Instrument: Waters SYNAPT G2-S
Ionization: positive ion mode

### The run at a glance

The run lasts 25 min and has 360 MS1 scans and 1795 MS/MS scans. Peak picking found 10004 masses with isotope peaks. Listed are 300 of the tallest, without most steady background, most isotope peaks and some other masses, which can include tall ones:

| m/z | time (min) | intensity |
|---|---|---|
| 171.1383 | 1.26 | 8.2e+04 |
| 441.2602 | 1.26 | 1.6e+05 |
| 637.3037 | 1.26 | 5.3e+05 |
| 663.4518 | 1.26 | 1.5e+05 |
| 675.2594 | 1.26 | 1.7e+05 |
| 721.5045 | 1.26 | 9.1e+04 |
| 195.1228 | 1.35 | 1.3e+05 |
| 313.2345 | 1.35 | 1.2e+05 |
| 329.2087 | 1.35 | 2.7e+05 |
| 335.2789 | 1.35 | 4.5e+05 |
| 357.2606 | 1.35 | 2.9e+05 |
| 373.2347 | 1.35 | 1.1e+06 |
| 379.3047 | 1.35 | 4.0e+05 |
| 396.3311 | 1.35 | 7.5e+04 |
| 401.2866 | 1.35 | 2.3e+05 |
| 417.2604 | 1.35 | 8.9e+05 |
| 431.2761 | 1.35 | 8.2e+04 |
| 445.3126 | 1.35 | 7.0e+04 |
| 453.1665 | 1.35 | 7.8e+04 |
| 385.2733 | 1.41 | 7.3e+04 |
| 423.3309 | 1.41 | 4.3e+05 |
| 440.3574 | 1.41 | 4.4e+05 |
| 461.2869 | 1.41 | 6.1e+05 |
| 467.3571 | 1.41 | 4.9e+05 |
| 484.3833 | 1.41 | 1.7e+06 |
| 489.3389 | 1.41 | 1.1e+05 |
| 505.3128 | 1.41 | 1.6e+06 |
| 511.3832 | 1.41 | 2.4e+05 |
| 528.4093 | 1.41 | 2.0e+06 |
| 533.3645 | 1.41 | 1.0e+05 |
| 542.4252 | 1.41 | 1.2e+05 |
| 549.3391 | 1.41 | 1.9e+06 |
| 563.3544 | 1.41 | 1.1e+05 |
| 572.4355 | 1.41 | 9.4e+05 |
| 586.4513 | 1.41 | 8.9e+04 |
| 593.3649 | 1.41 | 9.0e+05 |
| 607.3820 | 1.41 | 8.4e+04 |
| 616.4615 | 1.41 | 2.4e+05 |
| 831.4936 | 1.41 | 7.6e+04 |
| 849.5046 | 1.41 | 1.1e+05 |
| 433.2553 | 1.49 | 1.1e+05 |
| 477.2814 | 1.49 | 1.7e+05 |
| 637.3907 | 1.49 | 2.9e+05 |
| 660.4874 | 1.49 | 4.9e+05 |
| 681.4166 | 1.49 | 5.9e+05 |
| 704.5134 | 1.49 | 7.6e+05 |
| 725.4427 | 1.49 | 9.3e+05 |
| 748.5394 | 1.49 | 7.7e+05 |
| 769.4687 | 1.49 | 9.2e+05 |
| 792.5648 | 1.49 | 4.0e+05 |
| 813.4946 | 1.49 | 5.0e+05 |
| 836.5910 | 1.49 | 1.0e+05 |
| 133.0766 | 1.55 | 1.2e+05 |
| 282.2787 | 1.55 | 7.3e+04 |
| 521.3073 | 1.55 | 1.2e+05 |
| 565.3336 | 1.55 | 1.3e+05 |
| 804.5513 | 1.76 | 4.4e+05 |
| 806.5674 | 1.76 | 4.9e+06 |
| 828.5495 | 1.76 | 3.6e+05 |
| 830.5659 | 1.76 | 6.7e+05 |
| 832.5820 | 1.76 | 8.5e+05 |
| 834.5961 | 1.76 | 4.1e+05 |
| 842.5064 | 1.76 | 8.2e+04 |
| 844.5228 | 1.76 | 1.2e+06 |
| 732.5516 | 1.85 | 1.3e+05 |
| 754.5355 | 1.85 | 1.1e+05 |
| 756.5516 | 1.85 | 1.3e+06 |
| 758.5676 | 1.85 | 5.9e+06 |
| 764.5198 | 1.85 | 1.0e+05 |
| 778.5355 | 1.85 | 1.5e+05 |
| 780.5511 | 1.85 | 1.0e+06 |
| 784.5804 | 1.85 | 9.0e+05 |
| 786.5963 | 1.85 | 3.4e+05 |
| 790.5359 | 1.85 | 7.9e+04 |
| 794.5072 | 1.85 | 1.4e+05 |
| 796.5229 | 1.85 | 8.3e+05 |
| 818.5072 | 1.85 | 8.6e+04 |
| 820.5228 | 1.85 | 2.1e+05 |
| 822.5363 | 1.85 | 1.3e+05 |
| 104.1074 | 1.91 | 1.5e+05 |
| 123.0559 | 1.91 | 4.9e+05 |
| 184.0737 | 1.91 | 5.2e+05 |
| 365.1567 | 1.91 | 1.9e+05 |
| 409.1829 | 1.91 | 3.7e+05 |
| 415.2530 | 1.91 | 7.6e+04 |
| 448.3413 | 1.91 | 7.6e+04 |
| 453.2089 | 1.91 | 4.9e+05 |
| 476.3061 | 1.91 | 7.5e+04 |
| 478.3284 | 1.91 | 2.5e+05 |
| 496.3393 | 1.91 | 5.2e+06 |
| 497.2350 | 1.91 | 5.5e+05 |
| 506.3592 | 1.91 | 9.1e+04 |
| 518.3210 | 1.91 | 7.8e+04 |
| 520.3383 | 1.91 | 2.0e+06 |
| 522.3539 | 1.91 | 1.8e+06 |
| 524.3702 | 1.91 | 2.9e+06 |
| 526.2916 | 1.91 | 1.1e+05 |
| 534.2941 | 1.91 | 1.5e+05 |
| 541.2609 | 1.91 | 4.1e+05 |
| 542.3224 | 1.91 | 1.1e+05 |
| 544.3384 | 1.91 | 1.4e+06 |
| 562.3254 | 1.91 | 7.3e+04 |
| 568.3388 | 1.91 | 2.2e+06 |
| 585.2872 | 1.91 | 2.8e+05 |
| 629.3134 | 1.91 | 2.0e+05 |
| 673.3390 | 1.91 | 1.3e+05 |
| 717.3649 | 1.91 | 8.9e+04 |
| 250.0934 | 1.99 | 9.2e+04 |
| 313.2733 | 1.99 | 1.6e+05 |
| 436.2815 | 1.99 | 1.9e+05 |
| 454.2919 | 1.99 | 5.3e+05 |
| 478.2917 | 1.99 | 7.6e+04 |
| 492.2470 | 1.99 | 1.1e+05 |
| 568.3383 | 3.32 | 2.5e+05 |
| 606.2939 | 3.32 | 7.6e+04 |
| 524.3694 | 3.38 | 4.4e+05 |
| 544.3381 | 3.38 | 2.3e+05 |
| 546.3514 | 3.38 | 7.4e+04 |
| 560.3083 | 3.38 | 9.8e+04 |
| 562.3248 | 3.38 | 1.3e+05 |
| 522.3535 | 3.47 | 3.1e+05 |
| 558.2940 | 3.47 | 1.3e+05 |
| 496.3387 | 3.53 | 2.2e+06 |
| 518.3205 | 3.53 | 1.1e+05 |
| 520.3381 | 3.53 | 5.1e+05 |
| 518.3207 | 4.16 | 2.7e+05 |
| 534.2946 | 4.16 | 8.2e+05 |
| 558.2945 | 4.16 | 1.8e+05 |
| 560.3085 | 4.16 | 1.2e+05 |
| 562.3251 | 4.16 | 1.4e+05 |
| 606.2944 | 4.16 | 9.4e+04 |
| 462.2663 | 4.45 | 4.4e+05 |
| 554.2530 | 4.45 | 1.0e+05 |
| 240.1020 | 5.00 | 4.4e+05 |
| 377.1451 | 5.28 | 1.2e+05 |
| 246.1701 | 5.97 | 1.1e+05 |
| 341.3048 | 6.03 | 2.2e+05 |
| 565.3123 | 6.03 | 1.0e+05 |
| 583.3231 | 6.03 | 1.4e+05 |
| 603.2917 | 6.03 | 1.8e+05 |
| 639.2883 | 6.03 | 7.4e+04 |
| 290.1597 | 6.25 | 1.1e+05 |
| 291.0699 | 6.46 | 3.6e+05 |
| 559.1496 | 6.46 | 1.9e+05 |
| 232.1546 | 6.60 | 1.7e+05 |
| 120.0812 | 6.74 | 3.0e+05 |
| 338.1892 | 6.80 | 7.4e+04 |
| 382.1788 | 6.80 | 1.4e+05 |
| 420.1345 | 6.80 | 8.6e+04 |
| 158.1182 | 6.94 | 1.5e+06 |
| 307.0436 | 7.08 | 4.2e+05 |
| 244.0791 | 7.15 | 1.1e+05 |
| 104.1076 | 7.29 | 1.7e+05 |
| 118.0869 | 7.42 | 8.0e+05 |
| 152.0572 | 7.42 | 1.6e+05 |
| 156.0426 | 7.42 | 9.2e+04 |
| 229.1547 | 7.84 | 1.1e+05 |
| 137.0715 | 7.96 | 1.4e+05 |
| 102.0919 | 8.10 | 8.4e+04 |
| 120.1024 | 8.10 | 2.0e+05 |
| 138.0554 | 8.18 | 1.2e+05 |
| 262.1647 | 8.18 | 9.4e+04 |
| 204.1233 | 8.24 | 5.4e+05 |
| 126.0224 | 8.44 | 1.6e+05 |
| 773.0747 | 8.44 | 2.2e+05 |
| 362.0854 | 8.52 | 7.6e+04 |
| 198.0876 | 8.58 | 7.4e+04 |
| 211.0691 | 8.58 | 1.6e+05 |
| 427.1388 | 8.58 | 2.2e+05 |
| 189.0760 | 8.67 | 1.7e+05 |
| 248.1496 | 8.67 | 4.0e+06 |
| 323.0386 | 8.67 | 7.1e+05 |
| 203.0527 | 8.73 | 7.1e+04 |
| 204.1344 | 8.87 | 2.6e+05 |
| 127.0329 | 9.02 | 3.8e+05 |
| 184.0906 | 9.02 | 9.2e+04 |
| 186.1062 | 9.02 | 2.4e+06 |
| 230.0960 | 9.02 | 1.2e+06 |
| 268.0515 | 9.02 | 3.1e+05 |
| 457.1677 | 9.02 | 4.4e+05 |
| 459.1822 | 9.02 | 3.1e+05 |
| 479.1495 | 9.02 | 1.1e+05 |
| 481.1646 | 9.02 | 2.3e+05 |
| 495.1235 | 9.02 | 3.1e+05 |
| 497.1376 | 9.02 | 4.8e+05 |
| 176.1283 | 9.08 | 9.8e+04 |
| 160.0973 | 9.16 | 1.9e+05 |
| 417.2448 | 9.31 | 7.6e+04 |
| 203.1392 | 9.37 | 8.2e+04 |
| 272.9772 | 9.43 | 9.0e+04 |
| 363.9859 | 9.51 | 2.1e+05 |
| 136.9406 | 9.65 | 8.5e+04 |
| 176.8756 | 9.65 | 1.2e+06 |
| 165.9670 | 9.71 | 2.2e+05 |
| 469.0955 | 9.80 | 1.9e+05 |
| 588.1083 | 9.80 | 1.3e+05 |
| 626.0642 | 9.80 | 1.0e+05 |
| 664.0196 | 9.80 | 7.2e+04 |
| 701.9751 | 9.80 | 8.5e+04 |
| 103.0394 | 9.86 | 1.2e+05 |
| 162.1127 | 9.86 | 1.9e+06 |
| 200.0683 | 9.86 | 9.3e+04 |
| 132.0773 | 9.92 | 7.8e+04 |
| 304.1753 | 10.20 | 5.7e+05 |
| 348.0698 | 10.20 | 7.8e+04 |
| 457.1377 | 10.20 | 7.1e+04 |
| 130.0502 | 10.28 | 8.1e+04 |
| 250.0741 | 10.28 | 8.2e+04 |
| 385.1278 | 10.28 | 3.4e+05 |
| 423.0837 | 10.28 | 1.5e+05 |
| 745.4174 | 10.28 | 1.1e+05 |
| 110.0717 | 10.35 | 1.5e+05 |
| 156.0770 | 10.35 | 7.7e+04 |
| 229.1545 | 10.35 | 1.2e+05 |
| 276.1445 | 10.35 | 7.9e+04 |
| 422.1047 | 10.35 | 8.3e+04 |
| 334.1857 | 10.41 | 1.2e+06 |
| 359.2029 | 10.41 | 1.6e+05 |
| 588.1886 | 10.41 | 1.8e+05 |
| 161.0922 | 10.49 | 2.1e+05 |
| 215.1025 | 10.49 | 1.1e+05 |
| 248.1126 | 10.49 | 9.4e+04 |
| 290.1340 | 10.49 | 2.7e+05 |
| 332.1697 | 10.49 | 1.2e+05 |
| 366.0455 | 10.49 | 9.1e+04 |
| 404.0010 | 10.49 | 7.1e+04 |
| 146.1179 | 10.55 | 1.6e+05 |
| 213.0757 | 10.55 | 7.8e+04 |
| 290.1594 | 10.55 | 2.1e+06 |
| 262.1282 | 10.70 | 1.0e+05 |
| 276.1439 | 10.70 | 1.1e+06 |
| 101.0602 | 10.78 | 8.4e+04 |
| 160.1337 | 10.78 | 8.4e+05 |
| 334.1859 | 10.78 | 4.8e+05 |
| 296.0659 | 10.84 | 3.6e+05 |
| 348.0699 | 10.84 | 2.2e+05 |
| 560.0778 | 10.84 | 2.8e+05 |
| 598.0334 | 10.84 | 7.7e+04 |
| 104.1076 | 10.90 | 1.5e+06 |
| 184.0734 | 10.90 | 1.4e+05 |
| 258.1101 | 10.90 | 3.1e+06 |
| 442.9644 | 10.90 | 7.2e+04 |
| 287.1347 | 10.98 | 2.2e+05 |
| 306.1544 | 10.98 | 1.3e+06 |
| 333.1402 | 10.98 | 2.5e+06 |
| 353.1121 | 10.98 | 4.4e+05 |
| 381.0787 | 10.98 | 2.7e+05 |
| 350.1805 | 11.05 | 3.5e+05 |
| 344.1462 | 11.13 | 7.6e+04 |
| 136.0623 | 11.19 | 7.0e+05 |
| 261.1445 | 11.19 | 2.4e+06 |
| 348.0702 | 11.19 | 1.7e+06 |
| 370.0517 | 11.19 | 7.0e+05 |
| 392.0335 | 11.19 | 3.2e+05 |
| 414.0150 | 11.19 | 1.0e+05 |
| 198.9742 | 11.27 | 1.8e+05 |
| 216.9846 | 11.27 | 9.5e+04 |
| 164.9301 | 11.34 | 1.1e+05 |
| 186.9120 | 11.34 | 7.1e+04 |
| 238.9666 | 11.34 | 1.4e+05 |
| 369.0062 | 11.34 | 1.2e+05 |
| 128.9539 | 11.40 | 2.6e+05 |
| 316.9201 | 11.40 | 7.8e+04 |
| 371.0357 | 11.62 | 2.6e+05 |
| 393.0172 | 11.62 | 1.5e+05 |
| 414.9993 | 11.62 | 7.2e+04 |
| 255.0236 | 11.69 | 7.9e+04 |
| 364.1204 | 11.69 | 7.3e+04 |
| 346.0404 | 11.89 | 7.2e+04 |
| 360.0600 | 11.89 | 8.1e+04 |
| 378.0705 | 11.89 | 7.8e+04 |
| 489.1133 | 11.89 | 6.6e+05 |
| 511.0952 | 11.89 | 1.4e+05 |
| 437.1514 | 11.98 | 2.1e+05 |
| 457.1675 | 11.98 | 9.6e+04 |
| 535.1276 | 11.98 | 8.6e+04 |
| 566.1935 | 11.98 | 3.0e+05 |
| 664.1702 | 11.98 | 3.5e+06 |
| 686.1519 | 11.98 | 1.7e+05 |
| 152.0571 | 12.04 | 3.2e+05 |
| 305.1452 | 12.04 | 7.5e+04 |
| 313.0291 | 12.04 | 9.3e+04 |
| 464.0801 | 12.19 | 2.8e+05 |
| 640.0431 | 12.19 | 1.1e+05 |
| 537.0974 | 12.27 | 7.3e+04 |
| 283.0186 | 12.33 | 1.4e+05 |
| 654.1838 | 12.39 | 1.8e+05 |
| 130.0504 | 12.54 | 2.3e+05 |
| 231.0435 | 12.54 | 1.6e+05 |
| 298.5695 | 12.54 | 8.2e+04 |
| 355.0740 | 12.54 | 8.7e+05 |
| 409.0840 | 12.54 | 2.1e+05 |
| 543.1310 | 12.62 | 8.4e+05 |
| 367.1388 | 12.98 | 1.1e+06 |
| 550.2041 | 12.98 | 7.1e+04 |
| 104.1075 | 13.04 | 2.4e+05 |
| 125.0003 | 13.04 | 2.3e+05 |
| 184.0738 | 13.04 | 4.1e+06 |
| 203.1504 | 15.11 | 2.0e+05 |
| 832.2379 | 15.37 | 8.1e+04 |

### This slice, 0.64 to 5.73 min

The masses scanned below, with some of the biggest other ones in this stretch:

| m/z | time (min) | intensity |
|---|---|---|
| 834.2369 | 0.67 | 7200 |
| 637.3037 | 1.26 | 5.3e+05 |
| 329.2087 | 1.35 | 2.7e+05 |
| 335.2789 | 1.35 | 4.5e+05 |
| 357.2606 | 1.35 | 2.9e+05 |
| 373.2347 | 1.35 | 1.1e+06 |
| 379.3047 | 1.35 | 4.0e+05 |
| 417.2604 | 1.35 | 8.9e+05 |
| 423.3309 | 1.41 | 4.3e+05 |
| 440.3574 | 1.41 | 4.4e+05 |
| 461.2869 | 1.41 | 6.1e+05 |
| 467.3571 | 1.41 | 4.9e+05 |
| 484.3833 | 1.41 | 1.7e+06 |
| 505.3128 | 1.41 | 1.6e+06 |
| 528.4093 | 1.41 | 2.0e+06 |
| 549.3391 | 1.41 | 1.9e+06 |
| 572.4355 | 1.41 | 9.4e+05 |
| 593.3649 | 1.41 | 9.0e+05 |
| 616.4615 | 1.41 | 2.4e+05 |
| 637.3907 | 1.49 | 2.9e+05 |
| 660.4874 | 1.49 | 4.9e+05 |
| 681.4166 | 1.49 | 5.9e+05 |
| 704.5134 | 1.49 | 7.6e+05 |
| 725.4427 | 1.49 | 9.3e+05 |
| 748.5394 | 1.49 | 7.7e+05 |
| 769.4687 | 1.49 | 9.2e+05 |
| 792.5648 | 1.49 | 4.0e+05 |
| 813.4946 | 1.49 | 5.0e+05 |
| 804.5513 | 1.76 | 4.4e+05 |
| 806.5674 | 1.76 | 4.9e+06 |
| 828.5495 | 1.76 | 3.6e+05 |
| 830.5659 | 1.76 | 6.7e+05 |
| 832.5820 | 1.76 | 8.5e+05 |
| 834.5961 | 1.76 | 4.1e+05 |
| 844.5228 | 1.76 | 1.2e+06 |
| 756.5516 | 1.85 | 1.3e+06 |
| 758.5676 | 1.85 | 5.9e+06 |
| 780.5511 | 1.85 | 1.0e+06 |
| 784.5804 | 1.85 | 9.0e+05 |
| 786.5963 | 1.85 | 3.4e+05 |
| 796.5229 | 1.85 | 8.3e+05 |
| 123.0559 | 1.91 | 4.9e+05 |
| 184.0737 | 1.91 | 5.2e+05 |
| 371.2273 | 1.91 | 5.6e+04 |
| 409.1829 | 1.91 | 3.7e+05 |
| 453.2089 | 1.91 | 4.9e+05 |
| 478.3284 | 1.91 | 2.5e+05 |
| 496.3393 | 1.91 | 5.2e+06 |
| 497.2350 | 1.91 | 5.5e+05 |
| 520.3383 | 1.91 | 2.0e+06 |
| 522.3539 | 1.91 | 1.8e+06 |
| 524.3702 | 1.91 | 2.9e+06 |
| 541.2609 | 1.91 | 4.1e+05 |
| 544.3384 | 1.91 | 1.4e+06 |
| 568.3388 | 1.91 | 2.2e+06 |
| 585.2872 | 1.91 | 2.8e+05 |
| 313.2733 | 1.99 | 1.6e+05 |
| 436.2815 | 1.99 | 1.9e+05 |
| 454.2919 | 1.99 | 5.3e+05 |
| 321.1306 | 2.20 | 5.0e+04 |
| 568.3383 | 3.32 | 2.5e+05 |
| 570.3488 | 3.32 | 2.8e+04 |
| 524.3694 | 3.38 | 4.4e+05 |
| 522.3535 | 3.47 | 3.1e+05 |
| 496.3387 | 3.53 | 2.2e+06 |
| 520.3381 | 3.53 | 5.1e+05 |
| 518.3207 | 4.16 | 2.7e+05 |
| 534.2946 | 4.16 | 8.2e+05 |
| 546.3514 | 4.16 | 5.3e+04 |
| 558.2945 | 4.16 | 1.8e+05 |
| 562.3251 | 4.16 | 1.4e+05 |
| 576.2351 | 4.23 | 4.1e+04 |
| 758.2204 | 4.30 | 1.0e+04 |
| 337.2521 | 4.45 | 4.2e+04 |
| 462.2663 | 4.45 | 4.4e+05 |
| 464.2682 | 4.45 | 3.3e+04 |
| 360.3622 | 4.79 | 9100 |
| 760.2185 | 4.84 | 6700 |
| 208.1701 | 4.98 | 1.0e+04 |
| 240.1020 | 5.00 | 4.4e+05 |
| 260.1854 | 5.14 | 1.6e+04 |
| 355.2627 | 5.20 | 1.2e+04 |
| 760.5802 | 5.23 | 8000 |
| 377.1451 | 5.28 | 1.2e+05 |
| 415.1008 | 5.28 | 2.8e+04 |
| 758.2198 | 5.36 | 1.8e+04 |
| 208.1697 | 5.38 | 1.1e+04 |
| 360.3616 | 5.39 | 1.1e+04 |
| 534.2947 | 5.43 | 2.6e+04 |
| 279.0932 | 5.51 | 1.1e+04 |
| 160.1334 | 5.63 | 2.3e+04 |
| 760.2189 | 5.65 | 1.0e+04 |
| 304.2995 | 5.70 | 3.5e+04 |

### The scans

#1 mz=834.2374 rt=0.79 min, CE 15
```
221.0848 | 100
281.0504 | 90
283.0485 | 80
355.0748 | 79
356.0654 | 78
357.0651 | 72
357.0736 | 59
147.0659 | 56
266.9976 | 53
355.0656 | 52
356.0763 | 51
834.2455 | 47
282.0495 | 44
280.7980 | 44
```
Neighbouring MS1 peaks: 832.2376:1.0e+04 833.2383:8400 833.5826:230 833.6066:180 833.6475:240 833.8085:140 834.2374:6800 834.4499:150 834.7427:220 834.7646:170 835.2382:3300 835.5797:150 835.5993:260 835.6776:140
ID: Likely siloxane background ion. (p = 0.95)

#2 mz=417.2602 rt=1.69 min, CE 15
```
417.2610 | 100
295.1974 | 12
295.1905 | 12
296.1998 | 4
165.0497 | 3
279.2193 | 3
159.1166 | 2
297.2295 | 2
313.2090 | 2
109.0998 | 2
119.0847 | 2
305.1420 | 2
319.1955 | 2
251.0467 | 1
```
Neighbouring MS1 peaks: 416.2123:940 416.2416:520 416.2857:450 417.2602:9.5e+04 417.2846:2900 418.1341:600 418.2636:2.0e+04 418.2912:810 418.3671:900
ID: Low-mass fragments fit 159.1166 C12H15+.

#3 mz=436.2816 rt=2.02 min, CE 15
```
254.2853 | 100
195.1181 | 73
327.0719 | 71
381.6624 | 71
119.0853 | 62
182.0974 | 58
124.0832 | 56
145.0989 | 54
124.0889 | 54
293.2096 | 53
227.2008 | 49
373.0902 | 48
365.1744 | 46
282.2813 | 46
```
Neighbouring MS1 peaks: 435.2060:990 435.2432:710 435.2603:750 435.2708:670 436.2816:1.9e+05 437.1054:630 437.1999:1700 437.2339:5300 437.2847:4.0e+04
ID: Ion formula C21H43NO6P+; adduct and structure open. Another ion of the same compound would help confirm this.

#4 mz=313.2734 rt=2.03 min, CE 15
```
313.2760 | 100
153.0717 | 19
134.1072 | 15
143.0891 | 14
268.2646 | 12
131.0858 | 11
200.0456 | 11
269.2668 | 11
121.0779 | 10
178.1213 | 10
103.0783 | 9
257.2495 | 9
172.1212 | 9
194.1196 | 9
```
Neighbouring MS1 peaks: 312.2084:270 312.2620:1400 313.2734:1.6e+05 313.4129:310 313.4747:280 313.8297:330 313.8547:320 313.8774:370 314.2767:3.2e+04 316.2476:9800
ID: Best ion formula, uncertain: C19H37O3+. Possibly formed in the source.

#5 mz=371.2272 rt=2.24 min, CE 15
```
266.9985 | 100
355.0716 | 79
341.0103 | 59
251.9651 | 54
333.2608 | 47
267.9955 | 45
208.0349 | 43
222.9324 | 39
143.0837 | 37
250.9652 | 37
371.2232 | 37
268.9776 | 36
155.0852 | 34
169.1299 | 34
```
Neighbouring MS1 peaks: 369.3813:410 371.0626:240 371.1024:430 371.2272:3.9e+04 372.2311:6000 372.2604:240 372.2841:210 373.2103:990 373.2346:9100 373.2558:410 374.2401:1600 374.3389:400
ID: Low-mass fragments fit 155.0852 C12H11+.

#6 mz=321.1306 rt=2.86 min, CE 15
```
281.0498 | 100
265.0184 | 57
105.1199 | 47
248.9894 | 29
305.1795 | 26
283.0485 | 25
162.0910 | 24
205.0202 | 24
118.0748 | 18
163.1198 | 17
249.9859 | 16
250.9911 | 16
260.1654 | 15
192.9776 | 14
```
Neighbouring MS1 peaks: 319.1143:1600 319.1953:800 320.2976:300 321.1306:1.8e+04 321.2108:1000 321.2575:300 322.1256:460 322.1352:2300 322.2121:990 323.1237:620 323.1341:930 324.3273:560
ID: No annotation.

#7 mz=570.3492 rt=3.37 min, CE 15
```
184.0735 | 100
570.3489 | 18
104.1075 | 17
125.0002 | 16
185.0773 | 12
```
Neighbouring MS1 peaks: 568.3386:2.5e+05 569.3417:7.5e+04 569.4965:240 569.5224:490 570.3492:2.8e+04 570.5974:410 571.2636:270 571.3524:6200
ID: Best ion formula, uncertain: C30H51NO7P+. The selected precursor is its M+2 isotope peak. (p = 0.54)

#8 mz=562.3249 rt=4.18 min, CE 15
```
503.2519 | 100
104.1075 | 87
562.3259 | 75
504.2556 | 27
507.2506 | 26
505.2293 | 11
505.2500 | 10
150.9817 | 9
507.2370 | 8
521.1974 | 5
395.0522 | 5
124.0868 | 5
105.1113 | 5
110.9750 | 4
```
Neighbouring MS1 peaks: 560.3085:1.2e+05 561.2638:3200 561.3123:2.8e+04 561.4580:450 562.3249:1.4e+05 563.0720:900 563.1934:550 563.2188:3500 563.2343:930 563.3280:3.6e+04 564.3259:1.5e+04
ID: Best ion formula, uncertain: C26H54KNO7P+. A better scan would help confirm this.

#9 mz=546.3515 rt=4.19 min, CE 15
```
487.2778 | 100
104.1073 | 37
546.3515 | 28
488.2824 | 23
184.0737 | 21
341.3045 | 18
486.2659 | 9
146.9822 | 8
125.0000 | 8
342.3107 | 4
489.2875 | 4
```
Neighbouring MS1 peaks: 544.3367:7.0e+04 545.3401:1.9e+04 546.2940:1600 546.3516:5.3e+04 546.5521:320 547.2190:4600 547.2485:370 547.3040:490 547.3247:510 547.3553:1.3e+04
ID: Ion formula C28H53NO7P+; adduct and structure open. A better scan would help confirm this.

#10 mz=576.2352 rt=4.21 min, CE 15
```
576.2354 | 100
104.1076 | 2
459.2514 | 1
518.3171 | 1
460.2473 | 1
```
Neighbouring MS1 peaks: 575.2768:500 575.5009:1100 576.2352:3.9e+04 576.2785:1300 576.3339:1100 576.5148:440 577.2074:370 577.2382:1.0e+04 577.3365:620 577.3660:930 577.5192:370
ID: Best ion formula, uncertain: C26H44KNNaO7S+. Another ion of the same compound would help confirm this. (p = 0.65).
Annotated peaks: 104.1076 = C5H14NO+; 576.2354 = precursor

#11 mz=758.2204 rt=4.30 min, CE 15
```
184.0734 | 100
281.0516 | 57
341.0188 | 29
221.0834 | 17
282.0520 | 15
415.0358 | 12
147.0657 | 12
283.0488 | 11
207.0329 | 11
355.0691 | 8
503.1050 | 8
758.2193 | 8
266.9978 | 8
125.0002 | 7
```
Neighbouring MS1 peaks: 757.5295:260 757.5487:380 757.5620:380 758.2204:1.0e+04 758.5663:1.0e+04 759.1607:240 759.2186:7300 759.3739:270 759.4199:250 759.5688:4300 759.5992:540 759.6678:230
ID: Likely siloxane background ion. A better scan would help confirm this. (p = 0.93) The spectrum may be mixed.

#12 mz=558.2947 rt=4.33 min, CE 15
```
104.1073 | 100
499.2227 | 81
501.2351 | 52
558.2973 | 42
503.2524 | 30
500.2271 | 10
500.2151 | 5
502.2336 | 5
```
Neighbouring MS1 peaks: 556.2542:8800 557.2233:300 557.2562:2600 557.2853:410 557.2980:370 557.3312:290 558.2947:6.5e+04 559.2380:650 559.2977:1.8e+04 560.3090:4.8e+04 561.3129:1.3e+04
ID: Tentatively the lipid LPC 18:2 (C26H50NO7P, [M+K]+). (p = 0.65).
Annotated peaks: 104.1073 = C5H14NO+; 499.2227 = C23H41KO7P+ (C3H9N lost); 502.2336 = C22H42KNO7P+ (C4H8 lost); 503.2524 = C23H45KO7P+ (C3H5N lost); 558.2973 = precursor

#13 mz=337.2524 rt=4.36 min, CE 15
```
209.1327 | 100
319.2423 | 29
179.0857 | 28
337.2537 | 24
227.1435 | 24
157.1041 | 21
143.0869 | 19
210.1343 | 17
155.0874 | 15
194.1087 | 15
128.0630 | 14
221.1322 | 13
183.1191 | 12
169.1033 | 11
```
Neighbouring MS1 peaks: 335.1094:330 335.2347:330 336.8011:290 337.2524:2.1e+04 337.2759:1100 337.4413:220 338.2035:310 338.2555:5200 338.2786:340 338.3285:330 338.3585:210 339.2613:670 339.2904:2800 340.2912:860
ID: Likely calcium adduct ion: CaC18H37N2O+. (p = 0.56)

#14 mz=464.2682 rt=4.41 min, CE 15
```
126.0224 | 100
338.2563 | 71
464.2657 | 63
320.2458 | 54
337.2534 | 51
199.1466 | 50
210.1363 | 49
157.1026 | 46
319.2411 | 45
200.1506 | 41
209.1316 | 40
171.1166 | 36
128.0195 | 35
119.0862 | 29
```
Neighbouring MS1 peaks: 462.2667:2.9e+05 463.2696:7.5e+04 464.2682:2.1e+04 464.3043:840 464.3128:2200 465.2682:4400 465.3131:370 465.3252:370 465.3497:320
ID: Low-mass fragments fit 171.1166 C13H15+, 157.1026 C12H13+, 119.0862 C9H11+.

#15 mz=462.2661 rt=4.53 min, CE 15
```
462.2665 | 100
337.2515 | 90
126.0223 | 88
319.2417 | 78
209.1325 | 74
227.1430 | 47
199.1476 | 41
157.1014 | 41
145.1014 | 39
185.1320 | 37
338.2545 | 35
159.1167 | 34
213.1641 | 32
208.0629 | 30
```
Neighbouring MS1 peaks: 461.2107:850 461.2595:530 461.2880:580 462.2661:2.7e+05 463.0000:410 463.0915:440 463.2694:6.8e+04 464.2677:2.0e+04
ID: Best ion formula, uncertain: C26H40NO4S+. (p = 0.64).
Annotated peaks: 126.0223 = C2H8NO3S+; 145.1014 = C11H13+; 157.1014 = C12H13+; 159.1167 = C12H15+; 209.1325 = C16H17+; 213.1641 = C16H21+; 227.1430 = C16H19O+; 319.2417 = C24H31+; 462.2665 = precursor

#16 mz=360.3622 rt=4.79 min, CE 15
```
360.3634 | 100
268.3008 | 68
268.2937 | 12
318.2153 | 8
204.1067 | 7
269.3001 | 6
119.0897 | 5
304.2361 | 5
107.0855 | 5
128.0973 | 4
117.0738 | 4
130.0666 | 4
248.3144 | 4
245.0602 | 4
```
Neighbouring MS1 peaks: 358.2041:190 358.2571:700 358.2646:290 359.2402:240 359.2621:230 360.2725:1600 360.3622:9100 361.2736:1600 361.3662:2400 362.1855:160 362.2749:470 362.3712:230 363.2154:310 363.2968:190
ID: Tentatively Cetalkonium, CCCCCCCCCCCCCCCC[N+](C)(C)Cc1ccccc1 or a related isomer (C25H46N, [M]+). (p = 0.58). Class: Benzene and substituted derivatives.
Annotated peaks: 107.0855 = C8H11+; 268.3008 = C18H38N+ (C7H8 lost); 360.3634 = precursor

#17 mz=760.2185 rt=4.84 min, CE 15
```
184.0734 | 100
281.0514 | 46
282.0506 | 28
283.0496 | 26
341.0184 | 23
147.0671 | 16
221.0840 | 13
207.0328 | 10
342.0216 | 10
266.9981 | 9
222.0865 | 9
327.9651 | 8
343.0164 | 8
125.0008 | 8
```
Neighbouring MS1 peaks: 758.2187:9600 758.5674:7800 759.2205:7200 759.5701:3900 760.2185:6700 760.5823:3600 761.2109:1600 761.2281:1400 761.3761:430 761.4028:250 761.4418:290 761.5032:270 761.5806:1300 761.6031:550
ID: Likely siloxane background ion. (p = 0.95) The spectrum may be mixed.

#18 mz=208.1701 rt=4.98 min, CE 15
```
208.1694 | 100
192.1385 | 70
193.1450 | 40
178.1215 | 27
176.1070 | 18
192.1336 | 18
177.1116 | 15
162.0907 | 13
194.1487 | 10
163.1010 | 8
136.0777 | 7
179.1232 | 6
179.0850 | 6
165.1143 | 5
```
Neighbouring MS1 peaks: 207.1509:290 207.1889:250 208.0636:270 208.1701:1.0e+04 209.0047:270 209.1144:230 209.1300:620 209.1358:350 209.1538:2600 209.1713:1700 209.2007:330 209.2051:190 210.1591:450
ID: Best ion formula, uncertain: C13H22NO+. This spectrum alone may not be enough to confirm it.

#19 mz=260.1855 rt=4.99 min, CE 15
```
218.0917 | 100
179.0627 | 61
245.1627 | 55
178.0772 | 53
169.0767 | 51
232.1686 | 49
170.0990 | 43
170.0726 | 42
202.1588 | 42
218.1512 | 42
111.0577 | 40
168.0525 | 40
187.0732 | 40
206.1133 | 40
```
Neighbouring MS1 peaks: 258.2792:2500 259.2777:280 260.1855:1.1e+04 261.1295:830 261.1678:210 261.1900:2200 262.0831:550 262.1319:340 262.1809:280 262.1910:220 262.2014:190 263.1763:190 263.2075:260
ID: No annotation.

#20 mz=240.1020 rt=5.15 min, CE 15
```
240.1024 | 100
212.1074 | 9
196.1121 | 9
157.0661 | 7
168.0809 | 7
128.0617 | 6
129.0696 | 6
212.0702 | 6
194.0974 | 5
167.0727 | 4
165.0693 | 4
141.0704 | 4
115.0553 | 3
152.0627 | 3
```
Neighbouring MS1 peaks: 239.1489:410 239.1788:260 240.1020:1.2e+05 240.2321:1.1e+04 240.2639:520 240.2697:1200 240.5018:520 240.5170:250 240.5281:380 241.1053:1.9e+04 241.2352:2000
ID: Likely calcium adduct ion: CaC9H18N3O2+. (p = 0.54)

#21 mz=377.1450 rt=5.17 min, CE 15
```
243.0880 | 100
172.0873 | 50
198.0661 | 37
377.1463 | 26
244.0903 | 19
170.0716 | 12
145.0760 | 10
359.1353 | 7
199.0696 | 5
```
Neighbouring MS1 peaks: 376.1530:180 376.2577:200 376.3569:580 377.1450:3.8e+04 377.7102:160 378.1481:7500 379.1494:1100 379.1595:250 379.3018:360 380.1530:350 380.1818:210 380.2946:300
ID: Level 3: C17H20N4O6 | [M+H]+ | Riboflavin or isomer | Cc1cc2nc3c(=O)[nH]c(=O)nc-3n(CC(O)C(O)C(O)CO)c2cc1C. (Organoheterocyclic compounds / Pteridines and derivatives).
Annotated peaks: 172.0873 = C10H10N3+; 198.0661 = C11H8N3O+; 359.1353 = C17H19N4O5+ (H2O lost); 377.1463 = precursor

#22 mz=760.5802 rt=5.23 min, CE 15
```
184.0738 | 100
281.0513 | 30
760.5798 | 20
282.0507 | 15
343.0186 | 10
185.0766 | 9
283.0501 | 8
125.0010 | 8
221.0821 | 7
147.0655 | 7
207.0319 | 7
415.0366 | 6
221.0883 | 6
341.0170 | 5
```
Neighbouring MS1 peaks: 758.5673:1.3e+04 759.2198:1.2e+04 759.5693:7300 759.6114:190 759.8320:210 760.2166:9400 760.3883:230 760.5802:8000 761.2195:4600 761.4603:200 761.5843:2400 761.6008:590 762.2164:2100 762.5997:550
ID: Tentatively the lipid PC 34:1 (C42H82NO8P, [M+H]+). (p = 0.65) The spectrum may be mixed.
Annotated peaks: 125.0010 = C2H6O4P+; 147.0655 = C6H11O4+; 184.0738 = C5H15NO4P+; 221.0821 = C12H13O4+; 760.5798 = precursor

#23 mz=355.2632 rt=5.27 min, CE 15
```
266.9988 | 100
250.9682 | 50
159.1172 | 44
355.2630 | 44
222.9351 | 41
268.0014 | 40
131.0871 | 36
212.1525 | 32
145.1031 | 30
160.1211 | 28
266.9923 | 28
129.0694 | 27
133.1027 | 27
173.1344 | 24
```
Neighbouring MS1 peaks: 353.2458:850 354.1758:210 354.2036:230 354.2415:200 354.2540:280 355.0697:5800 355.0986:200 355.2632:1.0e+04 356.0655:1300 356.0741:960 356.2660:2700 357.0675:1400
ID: Ion formula C24H35O2+; adduct and structure open. A better scan would help confirm this. Much of the strong signal is not assigned to this ion.

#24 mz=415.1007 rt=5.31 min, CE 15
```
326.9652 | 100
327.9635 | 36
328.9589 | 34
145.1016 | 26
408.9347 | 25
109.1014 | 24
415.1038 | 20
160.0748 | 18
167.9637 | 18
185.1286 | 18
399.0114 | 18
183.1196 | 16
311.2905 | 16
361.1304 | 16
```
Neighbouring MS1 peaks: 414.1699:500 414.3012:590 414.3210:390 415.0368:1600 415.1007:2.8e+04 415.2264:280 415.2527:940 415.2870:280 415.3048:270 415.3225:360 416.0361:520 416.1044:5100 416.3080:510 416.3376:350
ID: Elutes with scan 21, and the two masses fit one molecule, C17H20N4O6, as [M+H]+ there and [M+K]+ here. That would make the ion C17H20KN4O6+.

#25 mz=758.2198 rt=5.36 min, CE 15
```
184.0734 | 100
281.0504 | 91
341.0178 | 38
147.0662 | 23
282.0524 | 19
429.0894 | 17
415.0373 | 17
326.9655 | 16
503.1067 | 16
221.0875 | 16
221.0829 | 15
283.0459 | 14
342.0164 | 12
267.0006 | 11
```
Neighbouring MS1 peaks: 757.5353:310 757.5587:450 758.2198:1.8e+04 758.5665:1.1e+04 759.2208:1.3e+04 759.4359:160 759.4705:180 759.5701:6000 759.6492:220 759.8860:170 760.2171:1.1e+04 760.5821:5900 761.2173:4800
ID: Likely siloxane background ion. A better scan would help confirm this. (p = 0.93)

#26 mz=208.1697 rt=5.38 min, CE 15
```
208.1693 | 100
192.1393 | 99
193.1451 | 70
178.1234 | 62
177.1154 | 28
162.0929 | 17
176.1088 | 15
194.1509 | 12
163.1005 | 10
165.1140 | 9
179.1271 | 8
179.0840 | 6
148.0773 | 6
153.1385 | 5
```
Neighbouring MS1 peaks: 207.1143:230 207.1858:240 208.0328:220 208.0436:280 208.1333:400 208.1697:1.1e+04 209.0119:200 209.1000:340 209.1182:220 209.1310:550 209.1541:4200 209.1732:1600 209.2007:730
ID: Ion C13H22NO+, likely [M+H]+ of C13H21NO; structure open. A better scan would help confirm this. (p = 0.71).
Annotated peaks: 178.1234 = C11H16NO+ (C2H6 lost); 192.1393 = C12H18NO+ (CH4 lost); 208.1693 = precursor

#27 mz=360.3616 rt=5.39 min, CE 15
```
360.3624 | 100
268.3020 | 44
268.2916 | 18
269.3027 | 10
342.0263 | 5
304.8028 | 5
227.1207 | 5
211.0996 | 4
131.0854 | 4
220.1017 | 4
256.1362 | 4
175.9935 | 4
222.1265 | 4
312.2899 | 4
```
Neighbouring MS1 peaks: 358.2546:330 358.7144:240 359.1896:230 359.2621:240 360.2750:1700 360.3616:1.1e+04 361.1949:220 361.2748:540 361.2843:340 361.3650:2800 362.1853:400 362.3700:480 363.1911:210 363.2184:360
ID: Tentatively Cetalkonium, CCCCCCCCCCCCCCCC[N+](C)(C)Cc1ccccc1 or a related isomer (C25H46N, [M]+). (p = 0.58). Class: Benzene and substituted derivatives.
Annotated peaks: 131.0854 = C10H11+; 268.3020 = C18H38N+ (C7H8 lost); 360.3624 = precursor

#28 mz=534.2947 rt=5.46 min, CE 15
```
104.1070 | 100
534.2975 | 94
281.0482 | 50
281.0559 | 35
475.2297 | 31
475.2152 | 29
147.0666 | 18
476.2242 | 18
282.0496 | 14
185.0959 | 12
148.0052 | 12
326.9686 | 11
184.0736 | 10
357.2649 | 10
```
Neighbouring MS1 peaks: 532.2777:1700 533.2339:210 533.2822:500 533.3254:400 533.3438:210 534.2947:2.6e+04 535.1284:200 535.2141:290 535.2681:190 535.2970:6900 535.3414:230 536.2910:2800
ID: Probably LPC 16:0, C24H50NO7P, as [M+K]+. A better scan would help confirm this. (p = 0.78).
Annotated peaks: 104.1070 = C5H14NO+; 147.0666 = C6H11O4+; 185.0959 = C13H13O+; 281.0559 = C8H19KO6P+; 534.2975 = precursor

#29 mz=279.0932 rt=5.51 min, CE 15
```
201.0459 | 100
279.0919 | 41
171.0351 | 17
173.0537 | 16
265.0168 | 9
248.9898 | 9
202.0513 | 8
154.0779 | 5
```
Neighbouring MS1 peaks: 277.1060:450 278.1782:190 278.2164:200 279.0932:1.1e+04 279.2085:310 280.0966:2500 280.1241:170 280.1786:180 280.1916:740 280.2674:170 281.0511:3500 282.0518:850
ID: Best ion formula, uncertain: C18H16OP+. A better scan would help confirm this.

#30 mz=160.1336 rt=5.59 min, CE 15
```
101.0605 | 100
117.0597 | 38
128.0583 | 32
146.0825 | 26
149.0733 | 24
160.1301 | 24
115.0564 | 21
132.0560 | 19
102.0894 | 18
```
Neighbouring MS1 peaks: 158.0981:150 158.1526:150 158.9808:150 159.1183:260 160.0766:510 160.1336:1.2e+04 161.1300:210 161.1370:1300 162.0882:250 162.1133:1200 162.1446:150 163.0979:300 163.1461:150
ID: Best ion formula, uncertain: C8H18NO2+. Much of the strong signal is not assigned to this ion.

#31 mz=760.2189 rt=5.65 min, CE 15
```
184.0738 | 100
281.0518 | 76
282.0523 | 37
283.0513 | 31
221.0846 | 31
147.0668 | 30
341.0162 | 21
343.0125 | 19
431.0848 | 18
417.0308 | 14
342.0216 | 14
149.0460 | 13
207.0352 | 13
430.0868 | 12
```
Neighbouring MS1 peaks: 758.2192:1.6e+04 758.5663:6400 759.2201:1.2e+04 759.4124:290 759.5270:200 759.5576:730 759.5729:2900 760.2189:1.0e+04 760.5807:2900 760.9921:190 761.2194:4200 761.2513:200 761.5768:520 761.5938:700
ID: Likely siloxane background ion. (p = 0.95)

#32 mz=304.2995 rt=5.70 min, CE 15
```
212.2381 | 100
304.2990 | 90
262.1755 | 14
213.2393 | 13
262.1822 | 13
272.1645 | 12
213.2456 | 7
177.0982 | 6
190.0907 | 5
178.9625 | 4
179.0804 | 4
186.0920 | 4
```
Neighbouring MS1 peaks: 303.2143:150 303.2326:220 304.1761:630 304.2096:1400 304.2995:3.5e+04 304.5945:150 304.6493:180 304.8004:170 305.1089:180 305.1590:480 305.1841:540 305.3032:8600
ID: Tentatively Benzododecinium, CCCCCCCCCCCC[N+](C)(C)Cc1ccccc1 or a related isomer (C21H38N, [M]+). (p = 0.58). Class: Benzene and substituted derivatives.
Annotated peaks: 212.2381 = C14H30N+ (C7H8 lost); 304.2990 = precursor

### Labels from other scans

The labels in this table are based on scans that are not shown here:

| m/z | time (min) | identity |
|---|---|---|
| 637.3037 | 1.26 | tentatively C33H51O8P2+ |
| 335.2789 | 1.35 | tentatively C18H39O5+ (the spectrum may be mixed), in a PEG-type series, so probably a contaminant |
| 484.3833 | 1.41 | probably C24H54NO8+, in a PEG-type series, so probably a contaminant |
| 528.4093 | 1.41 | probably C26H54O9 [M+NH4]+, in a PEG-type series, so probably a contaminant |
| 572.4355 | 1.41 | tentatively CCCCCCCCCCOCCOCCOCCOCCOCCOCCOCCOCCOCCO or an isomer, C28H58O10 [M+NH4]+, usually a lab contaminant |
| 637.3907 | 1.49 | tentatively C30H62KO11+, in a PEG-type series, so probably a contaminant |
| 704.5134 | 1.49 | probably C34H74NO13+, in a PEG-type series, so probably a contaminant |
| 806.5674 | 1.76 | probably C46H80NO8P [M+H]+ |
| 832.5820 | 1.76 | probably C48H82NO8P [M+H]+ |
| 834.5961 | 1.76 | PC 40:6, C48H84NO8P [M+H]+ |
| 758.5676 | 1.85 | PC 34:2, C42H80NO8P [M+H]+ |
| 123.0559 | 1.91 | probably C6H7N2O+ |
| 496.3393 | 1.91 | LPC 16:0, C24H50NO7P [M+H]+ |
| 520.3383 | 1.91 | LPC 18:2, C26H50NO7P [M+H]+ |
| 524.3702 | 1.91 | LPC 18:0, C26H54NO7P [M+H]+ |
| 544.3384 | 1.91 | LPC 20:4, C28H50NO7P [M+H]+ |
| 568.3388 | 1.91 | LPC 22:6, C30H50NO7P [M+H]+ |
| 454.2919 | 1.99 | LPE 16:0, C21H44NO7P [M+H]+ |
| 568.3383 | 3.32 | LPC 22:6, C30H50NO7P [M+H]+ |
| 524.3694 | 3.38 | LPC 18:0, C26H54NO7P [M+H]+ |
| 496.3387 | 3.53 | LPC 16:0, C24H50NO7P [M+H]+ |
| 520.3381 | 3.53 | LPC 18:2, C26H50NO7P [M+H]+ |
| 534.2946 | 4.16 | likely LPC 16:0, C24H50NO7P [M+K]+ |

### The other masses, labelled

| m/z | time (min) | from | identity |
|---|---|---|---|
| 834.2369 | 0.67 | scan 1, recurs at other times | probably a siloxane background ion (perhaps background, or a peak's tail) |
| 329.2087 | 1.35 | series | probably a PEG-type polymer or detergent, one of a series with steps of C2H4O |
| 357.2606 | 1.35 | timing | probably [M+Na]+ of the molecule that gives 335.2789 (tentatively C18H38O5), in a PEG-type series, so probably a contaminant |
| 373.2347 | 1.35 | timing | probably [M+K]+ of the molecule that gives 335.2789 (tentatively C18H38O5), in a PEG-type series, so probably a contaminant |
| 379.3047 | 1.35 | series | probably a PEG-type polymer or detergent, one of a series with steps of C2H4O |
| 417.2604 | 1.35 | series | probably a PEG-type polymer or detergent, one of a series with steps of C2H4O |
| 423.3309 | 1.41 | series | probably a PEG-type polymer or detergent, one of a series with steps of C2H4O |
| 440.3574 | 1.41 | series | probably a PEG-type polymer or detergent, one of a series with steps of C2H4O |
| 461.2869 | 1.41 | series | probably a PEG-type polymer or detergent, one of a series with steps of C2H4O |
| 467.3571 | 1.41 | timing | probably [M+H]+ of the molecule that gives 484.3833 (C24H50O8), in a PEG-type series, so probably a contaminant |
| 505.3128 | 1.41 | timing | probably [M+K]+ of the molecule that gives 484.3833 (C24H50O8), in a PEG-type series, so probably a contaminant |
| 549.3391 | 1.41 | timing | probably [M+K]+ of the molecule that gives 528.4093 (C26H54O9), in a PEG-type series, so probably a contaminant |
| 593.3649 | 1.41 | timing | probably [M+K]+ of the molecule that gives 572.4355 (tentatively CCCCCCCCCCOCCOCCOCCOCCOCCOCCOCCOCCOCCO or an isomer), usually a lab contaminant |
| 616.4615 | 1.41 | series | probably a PEG-type polymer or detergent, one of a series with steps of C2H4O |
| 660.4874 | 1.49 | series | probably a PEG-type polymer or detergent, one of a series with steps of C2H4O |
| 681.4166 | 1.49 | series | probably a PEG-type polymer or detergent, one of a series with steps of C2H4O |
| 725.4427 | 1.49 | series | probably a PEG-type polymer or detergent, one of a series with steps of C2H4O |
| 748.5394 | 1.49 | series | probably a PEG-type polymer or detergent, one of a series with steps of C2H4O |
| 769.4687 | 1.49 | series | probably a PEG-type polymer or detergent, one of a series with steps of C2H4O |
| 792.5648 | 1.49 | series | probably a PEG-type polymer or detergent, one of a series with steps of C2H4O |
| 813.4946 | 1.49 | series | probably a PEG-type polymer or detergent, one of a series with steps of C2H4O |
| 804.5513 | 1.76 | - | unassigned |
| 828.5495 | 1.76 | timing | probably [M+Na]+ of the molecule that gives 806.5674 (C46H80NO8P) |
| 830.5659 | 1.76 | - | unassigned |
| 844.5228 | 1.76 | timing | probably [M+K]+ of the molecule that gives 806.5674 (C46H80NO8P) |
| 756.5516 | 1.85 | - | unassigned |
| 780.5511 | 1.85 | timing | probably [M+Na]+ of the molecule that gives 758.5676 (PC 34:2) |
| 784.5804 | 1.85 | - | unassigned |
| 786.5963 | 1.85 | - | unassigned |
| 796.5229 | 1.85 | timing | probably [M+K]+ of the molecule that gives 758.5676 (PC 34:2) |
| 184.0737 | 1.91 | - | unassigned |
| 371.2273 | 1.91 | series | probably a PEG-type polymer or detergent, one of a series with steps of C2H4O |
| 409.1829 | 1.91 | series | probably a PEG-type polymer or detergent, one of a series with steps of C2H4O |
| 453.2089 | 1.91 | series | probably a PEG-type polymer or detergent, one of a series with steps of C2H4O |
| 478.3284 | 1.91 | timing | probably [M+H-H2O]+ of the molecule that gives 496.3393 (LPC 16:0) |
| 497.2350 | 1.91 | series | probably a PEG-type polymer or detergent, one of a series with steps of C2H4O |
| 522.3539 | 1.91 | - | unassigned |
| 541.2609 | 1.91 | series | probably a PEG-type polymer or detergent, one of a series with steps of C2H4O |
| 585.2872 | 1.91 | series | probably a PEG-type polymer or detergent, one of a series with steps of C2H4O |
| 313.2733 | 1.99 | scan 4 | tentatively C19H37O3+ |
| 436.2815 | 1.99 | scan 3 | probably C21H43NO6P+ |
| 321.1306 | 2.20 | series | probably a PEG-type polymer or detergent, one of a series with steps of C2H4O |
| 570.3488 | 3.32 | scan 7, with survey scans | probably an isotope peak of 568.3383 |
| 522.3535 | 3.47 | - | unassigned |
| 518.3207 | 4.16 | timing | probably [M+Na]+ of the molecule that gives 534.2946 (likely LPC 16:0) |
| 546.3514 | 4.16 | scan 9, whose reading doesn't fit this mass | unassigned |
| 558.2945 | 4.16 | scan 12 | tentatively LPC 18:2, C26H50NO7P [M+K]+ |
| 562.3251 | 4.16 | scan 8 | tentatively C26H54KNO7P+ |
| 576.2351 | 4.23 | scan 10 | tentatively C26H44KNNaO7S+ |
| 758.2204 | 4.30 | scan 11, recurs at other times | probably a siloxane background ion (perhaps background, or a peak's tail) |
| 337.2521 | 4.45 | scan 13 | probably a calcium adduct ion |
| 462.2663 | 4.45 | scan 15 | tentatively C26H40NO4S+ |
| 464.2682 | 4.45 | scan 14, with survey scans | probably an isotope peak of 462.2663 |
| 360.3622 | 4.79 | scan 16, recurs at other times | tentatively Cetalkonium or an isomer, C25H46N [M]+, usually a lab contaminant (perhaps background, or a peak's tail) |
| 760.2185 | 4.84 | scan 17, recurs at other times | probably a siloxane background ion (perhaps background, or a peak's tail) |
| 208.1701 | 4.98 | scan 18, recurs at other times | tentatively C13H22NO+ (perhaps background, or a peak's tail) |
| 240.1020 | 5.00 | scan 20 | probably a calcium adduct ion |
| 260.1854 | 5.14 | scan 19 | unassigned |
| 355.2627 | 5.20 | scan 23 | probably C24H35O2+ (the spectrum may be mixed) |
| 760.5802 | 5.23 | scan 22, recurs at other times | tentatively PC 34:1, C42H82NO8P [M+H]+ (the spectrum may be mixed) (perhaps background, or a peak's tail) |
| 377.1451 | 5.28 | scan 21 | tentatively Riboflavin or an isomer, C17H20N4O6 [M+H]+ |
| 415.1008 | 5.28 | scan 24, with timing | probably [M+K]+ of the molecule that gives 377.1451 (tentatively Riboflavin or an isomer) |
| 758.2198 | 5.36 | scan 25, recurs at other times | probably a siloxane background ion (perhaps background, or a peak's tail) |
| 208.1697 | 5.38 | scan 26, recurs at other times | probably C13H21NO [M+H]+ (perhaps background, or a peak's tail) |
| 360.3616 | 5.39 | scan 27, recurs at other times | tentatively Cetalkonium or an isomer, C25H46N [M]+, usually a lab contaminant (perhaps background, or a peak's tail) |
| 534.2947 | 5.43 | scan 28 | likely LPC 16:0, C24H50NO7P [M+K]+ |
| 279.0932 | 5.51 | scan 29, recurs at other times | tentatively C18H16OP+ (perhaps background, or a peak's tail) |
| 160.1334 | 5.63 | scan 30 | tentatively C8H18NO2+ (the spectrum may be mixed) |
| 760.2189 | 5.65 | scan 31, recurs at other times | probably a siloxane background ion (perhaps background, or a peak's tail) |
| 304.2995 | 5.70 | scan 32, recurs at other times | tentatively Benzododecinium or an isomer, C21H38N [M]+, usually a lab contaminant (perhaps background, or a peak's tail) |

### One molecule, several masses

- At 1.35 min, 3 masses probably come from one molecule, C18H38O5, in a PEG-type series, so probably a contaminant: 335.2789 [M+H]+, 357.2606 [M+Na]+ and 373.2347 [M+K]+.
- At 1.41 min, 2 masses probably come from one molecule, tentatively CCCCCCCCCCOCCOCCOCCOCCOCCOCCOCCOCCOCCO or an isomer (C28H58O10), usually a lab contaminant: 572.4355 [M+NH4]+ and 593.3649 [M+K]+.
- At 1.41 min, 2 masses probably come from one molecule, C26H54O9, in a PEG-type series, so probably a contaminant: 528.4093 [M+NH4]+ and 549.3391 [M+K]+.
- At 1.41 min, 3 masses probably come from one molecule, C24H50O8, in a PEG-type series, so probably a contaminant: 484.3833 [M+NH4]+, 467.3571 [M+H]+ and 505.3128 [M+K]+.
- At 1.76 min, 3 masses probably come from one molecule, C46H80NO8P: 806.5674 [M+H]+, 828.5495 [M+Na]+ and 844.5228 [M+K]+.
- At 1.85 min, 3 masses probably come from one molecule, PC 34:2 (C42H80NO8P): 758.5676 [M+H]+, 780.5511 [M+Na]+ and 796.5229 [M+K]+.
- At 1.91 min, 2 masses probably come from one molecule, LPC 16:0 (C24H50NO7P): 496.3393 [M+H]+ and 478.3284 [M+H-H2O]+.
- At 4.16 min, 2 masses probably come from one molecule, likely LPC 16:0 (C24H50NO7P): 534.2946 [M+K]+ and 518.3207 [M+Na]+.
- At 5.28 min, 2 masses probably come from one molecule, tentatively Riboflavin or an isomer (C17H20N4O6): 377.1451 [M+H]+ and 415.1008 [M+K]+.